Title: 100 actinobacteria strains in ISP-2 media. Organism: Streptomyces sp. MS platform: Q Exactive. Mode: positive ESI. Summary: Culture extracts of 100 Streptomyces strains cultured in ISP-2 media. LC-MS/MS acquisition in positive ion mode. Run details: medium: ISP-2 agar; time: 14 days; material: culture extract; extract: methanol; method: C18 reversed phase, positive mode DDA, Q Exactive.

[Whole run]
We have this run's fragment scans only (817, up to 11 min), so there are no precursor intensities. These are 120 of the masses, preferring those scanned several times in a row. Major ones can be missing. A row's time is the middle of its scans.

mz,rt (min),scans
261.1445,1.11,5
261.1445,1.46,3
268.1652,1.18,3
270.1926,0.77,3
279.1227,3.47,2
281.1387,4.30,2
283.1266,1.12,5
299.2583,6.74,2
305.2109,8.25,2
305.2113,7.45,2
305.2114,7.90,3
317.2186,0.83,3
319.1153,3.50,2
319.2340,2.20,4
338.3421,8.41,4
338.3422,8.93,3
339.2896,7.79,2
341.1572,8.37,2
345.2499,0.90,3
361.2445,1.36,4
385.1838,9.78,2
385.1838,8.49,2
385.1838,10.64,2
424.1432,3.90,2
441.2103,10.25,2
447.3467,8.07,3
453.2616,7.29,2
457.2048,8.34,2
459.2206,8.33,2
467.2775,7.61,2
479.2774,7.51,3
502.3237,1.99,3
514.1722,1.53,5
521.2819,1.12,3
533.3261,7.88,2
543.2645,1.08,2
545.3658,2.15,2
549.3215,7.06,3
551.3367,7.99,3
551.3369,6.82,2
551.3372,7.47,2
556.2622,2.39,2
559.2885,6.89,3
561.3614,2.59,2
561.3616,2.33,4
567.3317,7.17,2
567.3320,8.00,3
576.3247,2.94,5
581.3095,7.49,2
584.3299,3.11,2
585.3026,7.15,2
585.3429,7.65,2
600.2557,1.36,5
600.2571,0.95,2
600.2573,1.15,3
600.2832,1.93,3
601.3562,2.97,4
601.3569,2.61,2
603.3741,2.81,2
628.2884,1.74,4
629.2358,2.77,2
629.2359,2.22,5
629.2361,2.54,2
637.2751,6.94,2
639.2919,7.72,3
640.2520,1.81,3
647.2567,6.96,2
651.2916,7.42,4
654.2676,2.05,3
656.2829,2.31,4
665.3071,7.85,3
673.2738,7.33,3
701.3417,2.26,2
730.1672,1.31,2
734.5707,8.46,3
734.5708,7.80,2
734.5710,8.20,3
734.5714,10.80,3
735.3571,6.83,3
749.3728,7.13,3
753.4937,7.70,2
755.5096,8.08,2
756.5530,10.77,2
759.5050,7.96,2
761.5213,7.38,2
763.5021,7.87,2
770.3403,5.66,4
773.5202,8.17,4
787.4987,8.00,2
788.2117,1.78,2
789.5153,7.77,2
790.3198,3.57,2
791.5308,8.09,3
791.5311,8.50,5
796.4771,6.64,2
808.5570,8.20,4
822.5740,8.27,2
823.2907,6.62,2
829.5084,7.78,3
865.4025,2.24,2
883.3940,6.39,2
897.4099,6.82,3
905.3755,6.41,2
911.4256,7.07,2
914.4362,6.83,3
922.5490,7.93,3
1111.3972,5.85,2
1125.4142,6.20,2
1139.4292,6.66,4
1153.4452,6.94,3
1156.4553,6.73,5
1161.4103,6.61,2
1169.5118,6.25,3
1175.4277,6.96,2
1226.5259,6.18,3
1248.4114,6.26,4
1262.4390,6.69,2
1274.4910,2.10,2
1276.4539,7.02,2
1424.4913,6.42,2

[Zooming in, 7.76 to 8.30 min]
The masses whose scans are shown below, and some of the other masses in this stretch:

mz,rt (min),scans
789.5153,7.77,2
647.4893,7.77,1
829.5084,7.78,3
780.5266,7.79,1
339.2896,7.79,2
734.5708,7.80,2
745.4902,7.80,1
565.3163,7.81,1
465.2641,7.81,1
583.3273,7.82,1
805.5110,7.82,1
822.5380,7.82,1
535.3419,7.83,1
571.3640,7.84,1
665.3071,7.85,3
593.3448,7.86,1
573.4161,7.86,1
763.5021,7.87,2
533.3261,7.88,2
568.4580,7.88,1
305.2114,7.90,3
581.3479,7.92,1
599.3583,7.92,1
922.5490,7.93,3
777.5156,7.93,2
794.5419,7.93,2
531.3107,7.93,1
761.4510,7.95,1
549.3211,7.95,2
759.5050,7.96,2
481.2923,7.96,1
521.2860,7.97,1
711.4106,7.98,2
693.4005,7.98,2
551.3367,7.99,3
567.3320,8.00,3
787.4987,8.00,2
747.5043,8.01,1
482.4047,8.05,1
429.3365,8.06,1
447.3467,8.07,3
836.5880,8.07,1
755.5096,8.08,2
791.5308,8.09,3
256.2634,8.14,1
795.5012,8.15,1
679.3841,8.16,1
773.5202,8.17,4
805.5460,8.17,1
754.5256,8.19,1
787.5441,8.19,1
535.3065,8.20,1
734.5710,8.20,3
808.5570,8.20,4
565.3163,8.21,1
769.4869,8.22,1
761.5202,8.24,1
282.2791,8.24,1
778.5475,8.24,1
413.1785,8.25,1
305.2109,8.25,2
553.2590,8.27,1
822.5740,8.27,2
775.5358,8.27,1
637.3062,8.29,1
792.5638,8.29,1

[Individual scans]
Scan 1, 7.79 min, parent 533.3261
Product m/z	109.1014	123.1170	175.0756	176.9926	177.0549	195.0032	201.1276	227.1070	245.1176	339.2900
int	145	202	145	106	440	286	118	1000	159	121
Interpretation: Tentative composition C34H45O5+.
Peak formulas, by exact mass: m/z 109.1014 C8H13+ | m/z 123.1170 C9H15+ | m/z 175.0756 C11H11O2+ | m/z 177.0549 C10H9O3+ | m/z 201.1276 C14H17O+ | m/z 227.1070 C15H15O2+ | m/z 245.1176 C15H17O3+

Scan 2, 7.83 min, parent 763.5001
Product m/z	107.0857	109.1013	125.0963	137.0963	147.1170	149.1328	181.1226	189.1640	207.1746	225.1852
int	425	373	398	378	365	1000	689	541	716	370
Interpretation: Tentatively CC(O)CC1OC2(CCC1C)OC1CCCC=CC=CCC(C)C(O)C(C)(O)C(=O)C(C)C(O)C(C)C(=O)C(C)C(O)C(C)C=CC(=O)OC(C1C)C2C or a related isomer (C43H70O11, [M+H]+).
Peak formulas, by exact mass: m/z 107.0857 C8H11+ | m/z 109.1013 C8H13+ | m/z 125.0963 C8H13O+ | m/z 137.0963 C9H13O+ | m/z 147.1170 C11H15+ | m/z 149.1328 C11H17+ | m/z 181.1226 C11H17O2+ | m/z 189.1640 C14H21+ | m/z 207.1746 C14H23O+ | m/z 225.1852 C14H25O2+

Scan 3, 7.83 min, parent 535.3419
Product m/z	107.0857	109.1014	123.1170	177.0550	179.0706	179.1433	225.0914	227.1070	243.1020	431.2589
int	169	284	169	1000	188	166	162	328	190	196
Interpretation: Tentative composition C34H47O5+.
Peak formulas, by exact mass: m/z 107.0857 C8H11+ | m/z 109.1014 C8H13+ | m/z 123.1170 C9H15+ | m/z 177.0550 C10H9O3+ | m/z 179.0706 C10H11O3+ | m/z 179.1433 C12H19O+ | m/z 225.0914 C15H13O2+ | m/z 227.1070 C15H15O2+ | m/z 243.1020 C15H15O3+ | m/z 431.2589 C29H35O3+

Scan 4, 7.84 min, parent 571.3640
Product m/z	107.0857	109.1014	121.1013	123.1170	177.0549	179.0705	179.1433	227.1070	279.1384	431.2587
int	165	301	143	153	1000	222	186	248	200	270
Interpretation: Tentative composition C34H51O7+.
Peak formulas, by exact mass: m/z 107.0857 C8H11+ | m/z 109.1014 C8H13+ | m/z 121.1013 C9H13+ | m/z 123.1170 C9H15+ | m/z 177.0549 C10H9O3+ | m/z 179.0705 C10H11O3+ | m/z 179.1433 C12H19O+ | m/z 227.1070 C15H15O2+ | m/z 279.1384 C19H19O2+
Ranked candidates for C34H50O7 [M+H]+: 0.34 carbenoxolone, CC1(C(=O)O)CCC2(C)CCC3(C)C(=CC(=O)C4C5(C)CCC(OC(=O)CCC(=O)O)C(C)(C)C5CCC43C)C2C1 | 0.06 CC1CCC2(C)CCC3(C)C(=CC(=O)C4C5(C)CCC(OC(=O)CCC(=O)O)C(C)(C(=O)O)C5CCC43C)C2C1C | 0.03 C=C(C(=O)CC(C)C1CCC2(C)C3=C(CCC12C)C1(C)CCC(OC(=O)CC(=O)O)C(C)(C)C1CC3)C(C)C(=O)O | 0.57 other

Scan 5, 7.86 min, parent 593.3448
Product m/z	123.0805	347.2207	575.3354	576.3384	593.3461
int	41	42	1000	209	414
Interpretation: Tentative composition C34H50NaO7+.
Peak formulas, by exact mass: m/z 575.3354 C34H48NaO6+ (loss of H2O) | m/z 593.3461 C34H50NaO7+ precursor

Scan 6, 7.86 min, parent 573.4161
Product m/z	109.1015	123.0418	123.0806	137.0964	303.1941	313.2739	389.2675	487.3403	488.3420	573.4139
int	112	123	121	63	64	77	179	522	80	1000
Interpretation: Small ions: 137.0964 C9H13O+, 109.1015 C8H13+. No confident formula. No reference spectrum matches.

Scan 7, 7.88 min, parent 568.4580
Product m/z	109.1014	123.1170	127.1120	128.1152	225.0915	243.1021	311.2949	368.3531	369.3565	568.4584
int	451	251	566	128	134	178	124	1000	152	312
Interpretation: Tentative composition C33H62NO6+.
Peak formulas, by exact mass: m/z 109.1014 C8H13+ | m/z 123.1170 C9H15+ | m/z 127.1120 C8H15O+ | m/z 225.0915 C15H13O2+ | m/z 243.1021 C15H15O3+ | m/z 311.2949 C20H39O2+ | m/z 368.3531 C23H46NO2+ | m/z 568.4584 C33H62NO6+ precursor

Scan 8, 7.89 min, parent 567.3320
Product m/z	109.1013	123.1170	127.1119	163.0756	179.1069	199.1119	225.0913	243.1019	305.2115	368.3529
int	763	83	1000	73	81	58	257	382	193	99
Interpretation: Likely formula C34H46O7 ([M+H]+, ion C34H47O7+).
Peak formulas, by exact mass: m/z 109.1013 C8H13+ | m/z 123.1170 C9H15+ | m/z 127.1119 C8H15O+ | m/z 163.0756 C10H11O2+ | m/z 179.1069 C11H15O2+ | m/z 199.1119 C14H15O+ | m/z 225.0913 C15H13O2+ | m/z 243.1019 C15H15O3+ | m/z 305.2115 C19H29O3+

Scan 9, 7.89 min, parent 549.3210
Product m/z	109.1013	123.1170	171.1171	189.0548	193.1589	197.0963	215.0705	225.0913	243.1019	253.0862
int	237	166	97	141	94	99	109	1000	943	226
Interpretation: Likely formula C34H44O6 ([M+H]+, ion C34H45O6+).
Peak formulas, by exact mass: m/z 109.1013 C8H13+ | m/z 123.1170 C9H15+ | m/z 171.1171 C13H15+ | m/z 189.0548 C11H9O3+ | m/z 193.1589 C13H21O+ | m/z 197.0963 C14H13O+ | m/z 215.0705 C13H11O3+ | m/z 225.0913 C15H13O2+ | m/z 243.1019 C15H15O3+ | m/z 253.0862 C16H13O3+

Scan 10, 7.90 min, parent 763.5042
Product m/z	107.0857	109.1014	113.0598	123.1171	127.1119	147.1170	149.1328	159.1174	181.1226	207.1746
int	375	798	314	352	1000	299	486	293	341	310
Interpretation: Small ions: 159.1174 C12H15+, 149.1328 C11H17+, 147.1170 C11H15+, 127.1119 C8H15O+, 123.1171 C9H15+, 113.0598 C6H9O2+, 109.1014 C8H13+, 107.0857 C8H11+. No confident formula. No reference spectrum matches.

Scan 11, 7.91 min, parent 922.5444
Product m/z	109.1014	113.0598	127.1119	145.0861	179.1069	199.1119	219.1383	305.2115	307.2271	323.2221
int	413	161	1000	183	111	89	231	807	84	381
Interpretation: Small ions: 145.0861 C7H13O3+, 127.1119 C8H15O+, 113.0598 C6H9O2+, 109.1014 C8H13+. No confident formula. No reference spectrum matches.

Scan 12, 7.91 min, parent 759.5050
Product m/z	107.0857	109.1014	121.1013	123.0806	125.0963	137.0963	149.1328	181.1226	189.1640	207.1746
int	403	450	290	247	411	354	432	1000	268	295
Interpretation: Likely formula C44H70O10 ([M+H]+, ion C44H71O10+).
Peak formulas, by exact mass: m/z 107.0857 C8H11+ | m/z 109.1014 C8H13+ | m/z 121.1013 C9H13+ | m/z 125.0963 C8H13O+ | m/z 137.0963 C9H13O+ | m/z 149.1328 C11H17+ | m/z 181.1226 C11H17O2+ | m/z 189.1640 C14H21+ | m/z 207.1746 C14H23O+

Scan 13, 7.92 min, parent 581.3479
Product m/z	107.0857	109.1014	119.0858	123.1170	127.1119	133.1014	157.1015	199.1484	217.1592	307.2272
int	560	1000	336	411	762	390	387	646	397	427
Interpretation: Tentative composition C35H49O7+.
Peak formulas, by exact mass: m/z 107.0857 C8H11+ | m/z 109.1014 C8H13+ | m/z 119.0858 C9H11+ | m/z 123.1170 C9H15+ | m/z 127.1119 C8H15O+ | m/z 133.1014 C10H13+ | m/z 157.1015 C12H13+ | m/z 199.1484 C15H19+ | m/z 217.1592 C15H21O+ | m/z 307.2272 C19H31O3+

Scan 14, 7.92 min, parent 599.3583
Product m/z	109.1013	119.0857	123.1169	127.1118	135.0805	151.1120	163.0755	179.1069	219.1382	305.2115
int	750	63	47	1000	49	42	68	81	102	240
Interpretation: Tentative composition C35H51O8+.
Peak formulas, by exact mass: m/z 109.1013 C8H13+ | m/z 119.0857 C9H11+ | m/z 123.1169 C9H15+ | m/z 127.1118 C8H15O+ | m/z 135.0805 C9H11O+ | m/z 151.1120 C10H15O+ | m/z 163.0755 C10H11O2+ | m/z 179.1069 C11H15O2+ | m/z 219.1382 C14H19O2+ | m/z 305.2115 C19H29O3+

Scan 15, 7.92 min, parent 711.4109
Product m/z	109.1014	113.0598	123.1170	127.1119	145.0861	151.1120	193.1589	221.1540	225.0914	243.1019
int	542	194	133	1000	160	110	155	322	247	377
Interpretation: Likely formula C41H58O10 ([M+H]+, ion C41H59O10+).
Peak formulas, by exact mass: m/z 109.1014 C8H13+ | m/z 113.0598 C6H9O2+ | m/z 123.1170 C9H15+ | m/z 127.1119 C8H15O+ | m/z 145.0861 C7H13O3+ | m/z 151.1120 C10H15O+ | m/z 193.1589 C13H21O+ | m/z 221.1540 C14H21O2+ | m/z 225.0914 C15H13O2+ | m/z 243.1019 C15H15O3+

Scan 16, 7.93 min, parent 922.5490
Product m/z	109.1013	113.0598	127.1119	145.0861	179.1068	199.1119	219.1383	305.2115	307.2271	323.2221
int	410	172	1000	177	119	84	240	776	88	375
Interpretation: Small ions: 145.0861 C7H13O3+, 127.1119 C8H15O+, 113.0598 C6H9O2+, 109.1013 C8H13+. No confident formula. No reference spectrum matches.

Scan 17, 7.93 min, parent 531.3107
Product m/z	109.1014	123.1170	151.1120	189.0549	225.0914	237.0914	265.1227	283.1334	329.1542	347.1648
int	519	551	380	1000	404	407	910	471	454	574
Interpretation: Ion formula C34H43O5+; adduct and structure open. Another ion of the same compound would help confirm this.
Peak formulas, by exact mass: m/z 109.1014 C8H13+ | m/z 123.1170 C9H15+ | m/z 151.1120 C10H15O+ | m/z 189.0549 C11H9O3+ | m/z 225.0914 C15H13O2+ | m/z 237.0914 C16H13O2+ | m/z 265.1227 C18H17O2+ | m/z 283.1334 C18H19O3+ | m/z 329.1542 C23H21O2+ | m/z 347.1648 C23H23O3+

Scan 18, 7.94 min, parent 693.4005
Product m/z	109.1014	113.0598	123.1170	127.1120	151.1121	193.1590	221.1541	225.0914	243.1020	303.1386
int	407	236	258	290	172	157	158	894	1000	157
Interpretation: Elutes with scan 15, and together they fit one molecule, C41H58O10, as [M+H]+ there and [M+H-H2O]+ here. The ion is then C41H57O9+.
Peak formulas, by exact mass: m/z 109.1014 C8H13+ | m/z 113.0598 C6H9O2+ | m/z 123.1170 C9H15+ | m/z 127.1120 C8H15O+ | m/z 151.1121 C10H15O+ | m/z 193.1590 C13H21O+ | m/z 221.1541 C14H21O2+ | m/z 225.0914 C15H13O2+ | m/z 243.1020 C15H15O3+ | m/z 303.1386 C21H19O2+

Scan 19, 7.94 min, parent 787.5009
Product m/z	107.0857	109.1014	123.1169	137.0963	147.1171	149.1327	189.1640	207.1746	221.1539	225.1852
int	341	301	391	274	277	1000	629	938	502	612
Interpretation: Likely formula C45H70O11 ([M+H]+, ion C45H71O11+).
Peak formulas, by exact mass: m/z 107.0857 C8H11+ | m/z 109.1014 C8H13+ | m/z 123.1169 C9H15+ | m/z 137.0963 C9H13O+ | m/z 147.1171 C11H15+ | m/z 149.1327 C11H17+ | m/z 189.1640 C14H21+ | m/z 207.1746 C14H23O+ | m/z 221.1539 C14H21O2+ | m/z 225.1852 C14H25O2+

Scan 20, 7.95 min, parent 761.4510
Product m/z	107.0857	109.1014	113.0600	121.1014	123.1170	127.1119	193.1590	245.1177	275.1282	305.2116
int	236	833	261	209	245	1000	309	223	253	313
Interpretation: Small ions: 127.1119 C8H15O+, 123.1170 C9H15+, 121.1014 C9H13+, 113.0600 C6H9O2+, 109.1014 C8H13+, 107.0857 C8H11+. No confident formula. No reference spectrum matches.

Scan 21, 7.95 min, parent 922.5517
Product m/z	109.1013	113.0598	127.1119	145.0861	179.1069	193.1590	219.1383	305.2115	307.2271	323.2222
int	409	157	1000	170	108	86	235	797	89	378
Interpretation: Small ions: 145.0861 C7H13O3+, 127.1119 C8H15O+, 113.0598 C6H9O2+, 109.1013 C8H13+. No confident formula. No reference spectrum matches.

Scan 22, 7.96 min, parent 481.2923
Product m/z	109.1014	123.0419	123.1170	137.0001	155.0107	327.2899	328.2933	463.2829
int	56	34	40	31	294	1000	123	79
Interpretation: Tentative composition C23H46O8P+.
Peak formulas, by exact mass: m/z 109.1014 C8H13+ | m/z 123.1170 C9H15+ | m/z 155.0107 C3H8O5P+ | m/z 327.2899 C20H39O3+ | m/z 463.2829 C23H44O7P+ (loss of H2O)

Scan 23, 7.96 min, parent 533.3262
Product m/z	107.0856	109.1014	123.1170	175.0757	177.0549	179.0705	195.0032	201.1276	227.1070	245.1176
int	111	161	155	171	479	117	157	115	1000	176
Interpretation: Tentative composition C34H45O5+.
Peak formulas, by exact mass: m/z 107.0856 C8H11+ | m/z 109.1014 C8H13+ | m/z 123.1170 C9H15+ | m/z 175.0757 C11H11O2+ | m/z 177.0549 C10H9O3+ | m/z 179.0705 C10H11O3+ | m/z 201.1276 C14H17O+ | m/z 227.1070 C15H15O2+ | m/z 245.1176 C15H17O3+

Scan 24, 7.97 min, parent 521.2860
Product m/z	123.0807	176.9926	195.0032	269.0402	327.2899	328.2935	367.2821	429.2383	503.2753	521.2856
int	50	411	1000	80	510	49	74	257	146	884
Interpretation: Tentatively CCCCCCC1C(=O)OC(C)C(NC(=O)c2cccc(N)c2O)C(=O)OC(C)C1OC(=O)CC(C)C or a related isomer (C27H40N2O8, [M+H]+). This scan alone may not settle the call.
Peak formulas, by exact mass: m/z 269.0402 C10H9N2O7+ | m/z 429.2383 C24H33N2O5+ (loss of C3H8O3) | m/z 503.2753 C27H39N2O7+ (loss of H2O) | m/z 521.2856 C27H41N2O8+ precursor
Ranked candidates for C27H40N2O8 [M+H]+: 0.14 CCCCCCC1C(=O)OC(C)C(NC(=O)c2cccc(N)c2O)C(=O)OC(C)C1OC(=O)CC(C)C | 0.04 Deformylated antimycin A1a, CCCCCCC1C(=O)OC(C)C(NC(=O)c2cccc(N)c2O)C(=O)OC(C)C1OC(=O)C(C)CC | 0.82 other

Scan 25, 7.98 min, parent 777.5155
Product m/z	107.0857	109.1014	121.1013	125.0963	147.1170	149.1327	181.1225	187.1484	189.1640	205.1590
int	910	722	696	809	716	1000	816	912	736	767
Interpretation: Ion formula C44H73O11+; adduct and structure open.
Peak formulas, by exact mass: m/z 107.0857 C8H11+ | m/z 109.1014 C8H13+ | m/z 121.1013 C9H13+ | m/z 125.0963 C8H13O+ | m/z 147.1170 C11H15+ | m/z 149.1327 C11H17+ | m/z 181.1225 C11H17O2+ | m/z 187.1484 C14H19+ | m/z 189.1640 C14H21+ | m/z 205.1590 C14H21O+

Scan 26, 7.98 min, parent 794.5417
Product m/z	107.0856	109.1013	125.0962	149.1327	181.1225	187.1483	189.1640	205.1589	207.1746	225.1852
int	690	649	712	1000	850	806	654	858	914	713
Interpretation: Likely formula C44H72O11 ([M+NH4]+, ion C44H76NO11+).
Peak formulas, by exact mass: m/z 107.0856 C8H11+ | m/z 109.1013 C8H13+ | m/z 125.0962 C8H13O+ | m/z 149.1327 C11H17+ | m/z 181.1225 C11H17O2+ | m/z 187.1483 C14H19+ | m/z 189.1640 C14H21+ | m/z 205.1589 C14H21O+ | m/z 207.1746 C14H23O+ | m/z 225.1852 C14H25O2+

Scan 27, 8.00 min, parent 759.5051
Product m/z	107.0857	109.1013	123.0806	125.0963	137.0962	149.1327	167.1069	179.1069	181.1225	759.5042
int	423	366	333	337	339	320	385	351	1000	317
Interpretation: Comes out with scan 26, and the two masses fit one molecule, C44H72O11, as [M+NH4]+ there and [M+H-H2O]+ here. That would make the ion C44H71O10+.
Peak formulas, by exact mass: m/z 107.0857 C8H11+ | m/z 109.1013 C8H13+ | m/z 125.0963 C8H13O+ | m/z 137.0962 C9H13O+ | m/z 149.1327 C11H17+ | m/z 167.1069 C10H15O2+ | m/z 179.1069 C11H15O2+ | m/z 181.1225 C11H17O2+ | m/z 759.5042 C44H71O10+ precursor

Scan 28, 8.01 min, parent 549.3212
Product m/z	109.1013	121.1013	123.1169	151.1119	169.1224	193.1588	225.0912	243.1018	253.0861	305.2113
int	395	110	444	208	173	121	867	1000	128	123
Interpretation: Likely formula C34H44O6 ([M+H]+, ion C34H45O6+).
Peak formulas, by exact mass: m/z 109.1013 C8H13+ | m/z 121.1013 C9H13+ | m/z 123.1169 C9H15+ | m/z 151.1119 C10H15O+ | m/z 169.1224 C10H17O2+ | m/z 193.1588 C13H21O+ | m/z 225.0912 C15H13O2+ | m/z 243.1018 C15H15O3+ | m/z 253.0861 C16H13O3+ | m/z 305.2113 C19H29O3+

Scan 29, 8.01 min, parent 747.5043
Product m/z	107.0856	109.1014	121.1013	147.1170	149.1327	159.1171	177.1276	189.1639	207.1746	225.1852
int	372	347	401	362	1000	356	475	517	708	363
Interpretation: Ion formula C43H71O10+; adduct and structure open. Class: Prenol lipids.
Peak formulas, by exact mass: m/z 107.0856 C8H11+ | m/z 109.1014 C8H13+ | m/z 121.1013 C9H13+ | m/z 147.1170 C11H15+ | m/z 149.1327 C11H17+ | m/z 159.1171 C12H15+ | m/z 177.1276 C12H17O+ | m/z 189.1639 C14H21+ | m/z 207.1746 C14H23O+ | m/z 225.1852 C14H25O2+

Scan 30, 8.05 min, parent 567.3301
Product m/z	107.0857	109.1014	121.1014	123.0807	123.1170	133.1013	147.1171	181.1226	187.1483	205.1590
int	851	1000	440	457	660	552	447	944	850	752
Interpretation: Ion formula C34H47O7+; adduct and structure open.
Peak formulas, by exact mass: m/z 107.0857 C8H11+ | m/z 109.1014 C8H13+ | m/z 121.1014 C9H13+ | m/z 123.1170 C9H15+ | m/z 133.1013 C10H13+ | m/z 147.1171 C11H15+ | m/z 181.1226 C11H17O2+ | m/z 187.1483 C14H19+ | m/z 205.1590 C14H21O+

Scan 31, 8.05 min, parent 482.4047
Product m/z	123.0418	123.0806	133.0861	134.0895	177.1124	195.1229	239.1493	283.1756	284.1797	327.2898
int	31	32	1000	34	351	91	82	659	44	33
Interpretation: Likely formula C25H52O7 ([M+NH4]+, ion C25H56NO7+). Class: Organooxygen compounds.
Peak formulas, by exact mass: m/z 195.1229 C8H19O5+ | m/z 239.1493 C10H23O6+ | m/z 283.1756 C12H27O7+
Ranked candidates for C25H52O7 [M+NH4]+: 0.24 CCCCCCCCCCCCCOCCOCCOCCOCCOCCOCCO | 0.08 CCCCCCCCCCCC(C)OCCOCCOCCOCCOCCOCCO (in silico) | 0.68 other

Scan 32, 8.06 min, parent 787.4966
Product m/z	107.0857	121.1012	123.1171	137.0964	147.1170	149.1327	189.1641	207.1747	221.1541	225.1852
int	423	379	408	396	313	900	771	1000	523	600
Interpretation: Likely formula C45H70O11 ([M+H]+, ion C45H71O11+).
Peak formulas, by exact mass: m/z 107.0857 C8H11+ | m/z 121.1012 C9H13+ | m/z 123.1171 C9H15+ | m/z 137.0964 C9H13O+ | m/z 147.1170 C11H15+ | m/z 149.1327 C11H17+ | m/z 189.1641 C14H21+ | m/z 207.1747 C14H23O+ | m/z 221.1541 C14H21O2+ | m/z 225.1852 C14H25O2+

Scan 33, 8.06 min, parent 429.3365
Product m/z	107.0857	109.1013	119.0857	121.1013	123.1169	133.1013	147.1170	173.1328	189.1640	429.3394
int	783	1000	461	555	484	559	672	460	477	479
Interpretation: Level 3: related to the [M+H-2H2O]+ ion of Lithocholic acid, CC(CCC(=O)O)C1CCC2C3CCC4CC(O)CCC4(C)C3CCC12C, with +C4H8O2 (+88.0524 Da). That gives C28H45O3+. Treat the relationship as a lead only.
Peak formulas, by exact mass: m/z 107.0857 C8H11+ | m/z 109.1013 C8H13+ | m/z 119.0857 C9H11+ | m/z 121.1013 C9H13+ | m/z 123.1169 C9H15+ | m/z 133.1013 C10H13+ | m/z 147.1170 C11H15+ | m/z 173.1328 C13H17+ | m/z 189.1640 C14H21+ | m/z 429.3394 C28H45O3+ precursor

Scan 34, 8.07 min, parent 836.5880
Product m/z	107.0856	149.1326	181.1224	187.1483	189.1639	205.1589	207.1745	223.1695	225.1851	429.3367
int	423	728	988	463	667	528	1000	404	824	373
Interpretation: Level 3: related to the [M+NH4]+ ion of oligomycin A, CCC1C=CC=CCC(C)C(O)C(C)(O)C(=O)C(C)C(O)C(C)C(=O)C(C)C(O)C(C)C=CC(=O)OC2C(C)C(CC1)OC1(CCC(C)C(CC(C)O)O1)C2C, with +C2H4 (+28.0313 Da). That gives C47H78O11 ([M+NH4]+). The scaffold is a hypothesis.
Peak formulas, by exact mass: m/z 107.0856 C8H11+ | m/z 149.1326 C11H17+ | m/z 181.1224 C11H17O2+ | m/z 187.1483 C14H19+ | m/z 189.1639 C14H21+ | m/z 205.1589 C14H21O+ | m/z 207.1745 C14H23O+ | m/z 223.1695 C14H23O2+ | m/z 225.1851 C14H25O2+ | m/z 429.3367 C28H45O3+

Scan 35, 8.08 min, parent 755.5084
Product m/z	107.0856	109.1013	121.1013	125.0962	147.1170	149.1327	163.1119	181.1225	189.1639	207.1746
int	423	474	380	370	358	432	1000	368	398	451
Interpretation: Likely formula C45H70O9 ([M+H]+, ion C45H71O9+).
Peak formulas, by exact mass: m/z 107.0856 C8H11+ | m/z 109.1013 C8H13+ | m/z 121.1013 C9H13+ | m/z 125.0962 C8H13O+ | m/z 147.1170 C11H15+ | m/z 149.1327 C11H17+ | m/z 163.1119 C11H15O+ | m/z 181.1225 C11H17O2+ | m/z 189.1639 C14H21+ | m/z 207.1746 C14H23O+

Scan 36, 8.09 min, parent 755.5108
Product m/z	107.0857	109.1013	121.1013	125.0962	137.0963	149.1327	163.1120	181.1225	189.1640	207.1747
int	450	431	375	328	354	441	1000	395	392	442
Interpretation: Likely formula C45H70O9 ([M+H]+, ion C45H71O9+).
Peak formulas, by exact mass: m/z 107.0857 C8H11+ | m/z 109.1013 C8H13+ | m/z 121.1013 C9H13+ | m/z 125.0962 C8H13O+ | m/z 137.0963 C9H13O+ | m/z 149.1327 C11H17+ | m/z 163.1120 C11H15O+ | m/z 181.1225 C11H17O2+ | m/z 189.1640 C14H21+ | m/z 207.1747 C14H23O+

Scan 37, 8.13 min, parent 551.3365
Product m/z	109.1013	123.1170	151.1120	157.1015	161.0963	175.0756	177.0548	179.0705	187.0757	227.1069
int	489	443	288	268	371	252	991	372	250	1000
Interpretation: Likely formula C34H46O6 ([M+H]+, ion C34H47O6+).
Peak formulas, by exact mass: m/z 109.1013 C8H13+ | m/z 123.1170 C9H15+ | m/z 151.1120 C10H15O+ | m/z 157.1015 C12H13+ | m/z 161.0963 C11H13O+ | m/z 175.0756 C11H11O2+ | m/z 177.0548 C10H9O3+ | m/z 179.0705 C10H11O3+ | m/z 187.0757 C12H11O2+ | m/z 227.1069 C15H15O2+

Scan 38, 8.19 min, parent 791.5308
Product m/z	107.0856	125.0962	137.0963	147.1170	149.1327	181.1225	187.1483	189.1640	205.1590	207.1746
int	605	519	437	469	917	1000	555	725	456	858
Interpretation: Formula C45H74O11, ion [M+H]+. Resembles oligomycin A (CCC1C=CC=CCC(C)C(O)C(C)(O)C(=O)C(C)C(O)C(C)C(=O)C(C)C(O)C(C)C=CC(=O)OC2C(C)C(CC1)OC1(CCC(C)C(CC(C)O)O1)C2C) but not peak for peak; possibly an isomer.
Peak formulas, by exact mass: m/z 107.0856 C8H11+ | m/z 125.0962 C8H13O+ | m/z 137.0963 C9H13O+ | m/z 147.1170 C11H15+ | m/z 149.1327 C11H17+ | m/z 181.1225 C11H17O2+ | m/z 187.1483 C14H19+ | m/z 189.1640 C14H21+ | m/z 205.1590 C14H21O+ | m/z 207.1746 C14H23O+

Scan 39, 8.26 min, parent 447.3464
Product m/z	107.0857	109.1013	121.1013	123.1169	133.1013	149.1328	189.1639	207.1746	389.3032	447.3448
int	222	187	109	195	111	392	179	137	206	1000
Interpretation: Ion formula C28H47O4+; adduct and structure open.
Peak formulas, by exact mass: m/z 107.0857 C8H11+ | m/z 109.1013 C8H13+ | m/z 121.1013 C9H13+ | m/z 123.1169 C9H15+ | m/z 133.1013 C10H13+ | m/z 149.1328 C11H17+ | m/z 189.1639 C14H21+ | m/z 207.1746 C14H23O+ | m/z 447.3448 C28H47O4+ precursor

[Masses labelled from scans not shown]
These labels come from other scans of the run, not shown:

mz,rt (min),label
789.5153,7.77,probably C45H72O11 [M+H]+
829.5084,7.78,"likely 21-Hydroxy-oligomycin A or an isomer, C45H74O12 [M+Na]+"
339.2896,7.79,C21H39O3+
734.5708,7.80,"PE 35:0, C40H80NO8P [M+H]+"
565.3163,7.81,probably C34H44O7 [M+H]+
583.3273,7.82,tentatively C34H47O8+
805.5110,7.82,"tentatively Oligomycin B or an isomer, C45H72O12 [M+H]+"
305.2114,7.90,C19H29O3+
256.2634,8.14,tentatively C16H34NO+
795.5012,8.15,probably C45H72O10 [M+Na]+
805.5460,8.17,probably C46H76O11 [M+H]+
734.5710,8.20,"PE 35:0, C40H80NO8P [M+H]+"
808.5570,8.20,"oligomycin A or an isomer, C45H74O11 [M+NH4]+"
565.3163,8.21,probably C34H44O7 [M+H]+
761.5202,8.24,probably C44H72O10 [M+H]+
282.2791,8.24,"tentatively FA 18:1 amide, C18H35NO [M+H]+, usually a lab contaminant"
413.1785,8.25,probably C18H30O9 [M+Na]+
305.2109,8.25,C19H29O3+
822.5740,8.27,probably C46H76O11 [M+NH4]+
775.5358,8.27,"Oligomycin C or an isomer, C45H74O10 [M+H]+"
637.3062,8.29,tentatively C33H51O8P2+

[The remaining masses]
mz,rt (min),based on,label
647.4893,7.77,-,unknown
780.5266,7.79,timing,probably [M+NH4]+ of the molecule that gives 763.5021 (C43H70O11)
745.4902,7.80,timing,probably [M+H-H2O]+ of the molecule that gives 763.5021 (C43H70O11)
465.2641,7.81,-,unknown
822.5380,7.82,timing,probably [M+NH4]+ of the molecule that gives 805.5110 (tentatively Oligomycin B or an isomer)
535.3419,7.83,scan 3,tentatively C34H47O5+
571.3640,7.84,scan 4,tentatively C34H51O7+
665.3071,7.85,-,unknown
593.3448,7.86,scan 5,tentatively C34H50NaO7+
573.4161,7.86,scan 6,unknown
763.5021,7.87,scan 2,"tentatively CC(O)CC1OC2(CCC1C)OC1CCCC=CC=CCC(C)C(O)C(C)(O)C(=O)C(C)C(O)C(C)C(=O)C(C)C(O)C(C)C=CC(=O)OC(C1C)C2C or an isomer, C43H70O11 [M+H]+"
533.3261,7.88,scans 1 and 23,tentatively C34H45O5+
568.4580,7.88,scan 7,tentatively C33H62NO6+
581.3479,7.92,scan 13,tentatively C35H49O7+
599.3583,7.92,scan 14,tentatively C35H51O8+
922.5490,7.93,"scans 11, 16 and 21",unknown
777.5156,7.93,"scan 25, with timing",probably [M+H]+ of the molecule that gives 794.5419 (C44H72O11)
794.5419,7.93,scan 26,probably C44H72O11 [M+NH4]+
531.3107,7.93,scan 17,probably C34H43O5+
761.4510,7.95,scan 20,unknown
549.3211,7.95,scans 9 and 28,probably C34H44O6 [M+H]+
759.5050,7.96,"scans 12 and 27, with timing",probably [M+H-H2O]+ of the molecule that gives 794.5419 (C44H72O11)
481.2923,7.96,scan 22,tentatively C23H46O8P+
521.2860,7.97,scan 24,"tentatively CCCCCCC1C(=O)OC(C)C(NC(=O)c2cccc(N)c2O)C(=O)OC(C)C1OC(=O)CC(C)C or an isomer, C27H40N2O8 [M+H]+"
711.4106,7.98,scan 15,probably C41H58O10 [M+H]+
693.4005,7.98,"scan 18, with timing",probably [M+H-H2O]+ of the molecule that gives 711.4106 (C41H58O10)
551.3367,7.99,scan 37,probably C34H46O6 [M+H]+
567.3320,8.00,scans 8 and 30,probably C34H46O7 [M+H]+
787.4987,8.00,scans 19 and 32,probably C45H70O11 [M+H]+
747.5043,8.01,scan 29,C43H71O10+
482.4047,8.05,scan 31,probably C25H52O7 [M+NH4]+
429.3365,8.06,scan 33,C28H45O3+
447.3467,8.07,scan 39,C28H47O4+
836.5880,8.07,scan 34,probably C47H78O11 [M+NH4]+
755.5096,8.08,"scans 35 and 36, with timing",probably [M+H-2H2O]+ of the molecule that gives 791.5308 (tentatively oligomycin A or an isomer)
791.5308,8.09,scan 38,"tentatively oligomycin A or an isomer, C45H74O11 [M+H]+"
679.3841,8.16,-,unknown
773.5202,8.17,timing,probably [M+H-H2O]+ of the molecule that gives 808.5570 (oligomycin A or an isomer)
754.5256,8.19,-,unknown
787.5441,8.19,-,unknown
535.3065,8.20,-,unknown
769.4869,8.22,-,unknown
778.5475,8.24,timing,probably [M+NH4]+ of the molecule that gives 761.5202 (C44H72O10)
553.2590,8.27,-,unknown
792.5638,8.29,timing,probably [M+NH4]+ of the molecule that gives 775.5358 (Oligomycin C or an isomer)

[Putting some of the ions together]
- At 7.82 min, 2 masses probably come from one molecule, tentatively Oligomycin B or an isomer (C45H72O12): 805.5110 [M+H]+ and 822.5380 [M+NH4]+.
- At 7.87 min, 3 masses probably come from one molecule, tentatively CC(O)CC1OC2(CCC1C)OC1CCCC=CC=CCC(C)C(O)C(C)(O)C(=O)C(C)C(O)C(C)C(=O)C(C)C(O)C(C)C=CC(=O)OC(C1C)C2C or an isomer (C43H70O11): 763.5021 [M+H]+, 780.5266 [M+NH4]+ and 745.4902 [M+H-H2O]+.
- At 7.93 min, 3 masses probably come from one molecule, C44H72O11: 794.5419 [M+NH4]+, 777.5156 [M+H]+ and 759.5050 [M+H-H2O]+.
- At 7.98 min, 2 masses probably come from one molecule, C41H58O10: 711.4106 [M+H]+ and 693.4005 [M+H-H2O]+.
- At 8.09 min, 2 masses probably come from one molecule, tentatively oligomycin A or an isomer (C45H74O11): 791.5308 [M+H]+ and 755.5096 [M+H-2H2O]+.
- At 8.20 min, 2 masses probably come from one molecule, oligomycin A or an isomer (C45H74O11): 808.5570 [M+NH4]+ and 773.5202 [M+H-H2O]+.
- At 8.24 min, 2 masses probably come from one molecule, C44H72O10: 761.5202 [M+H]+ and 778.5475 [M+NH4]+.
- At 8.27 min, 2 masses probably come from one molecule, Oligomycin C or an isomer (C45H74O10): 775.5358 [M+H]+ and 792.5638 [M+NH4]+.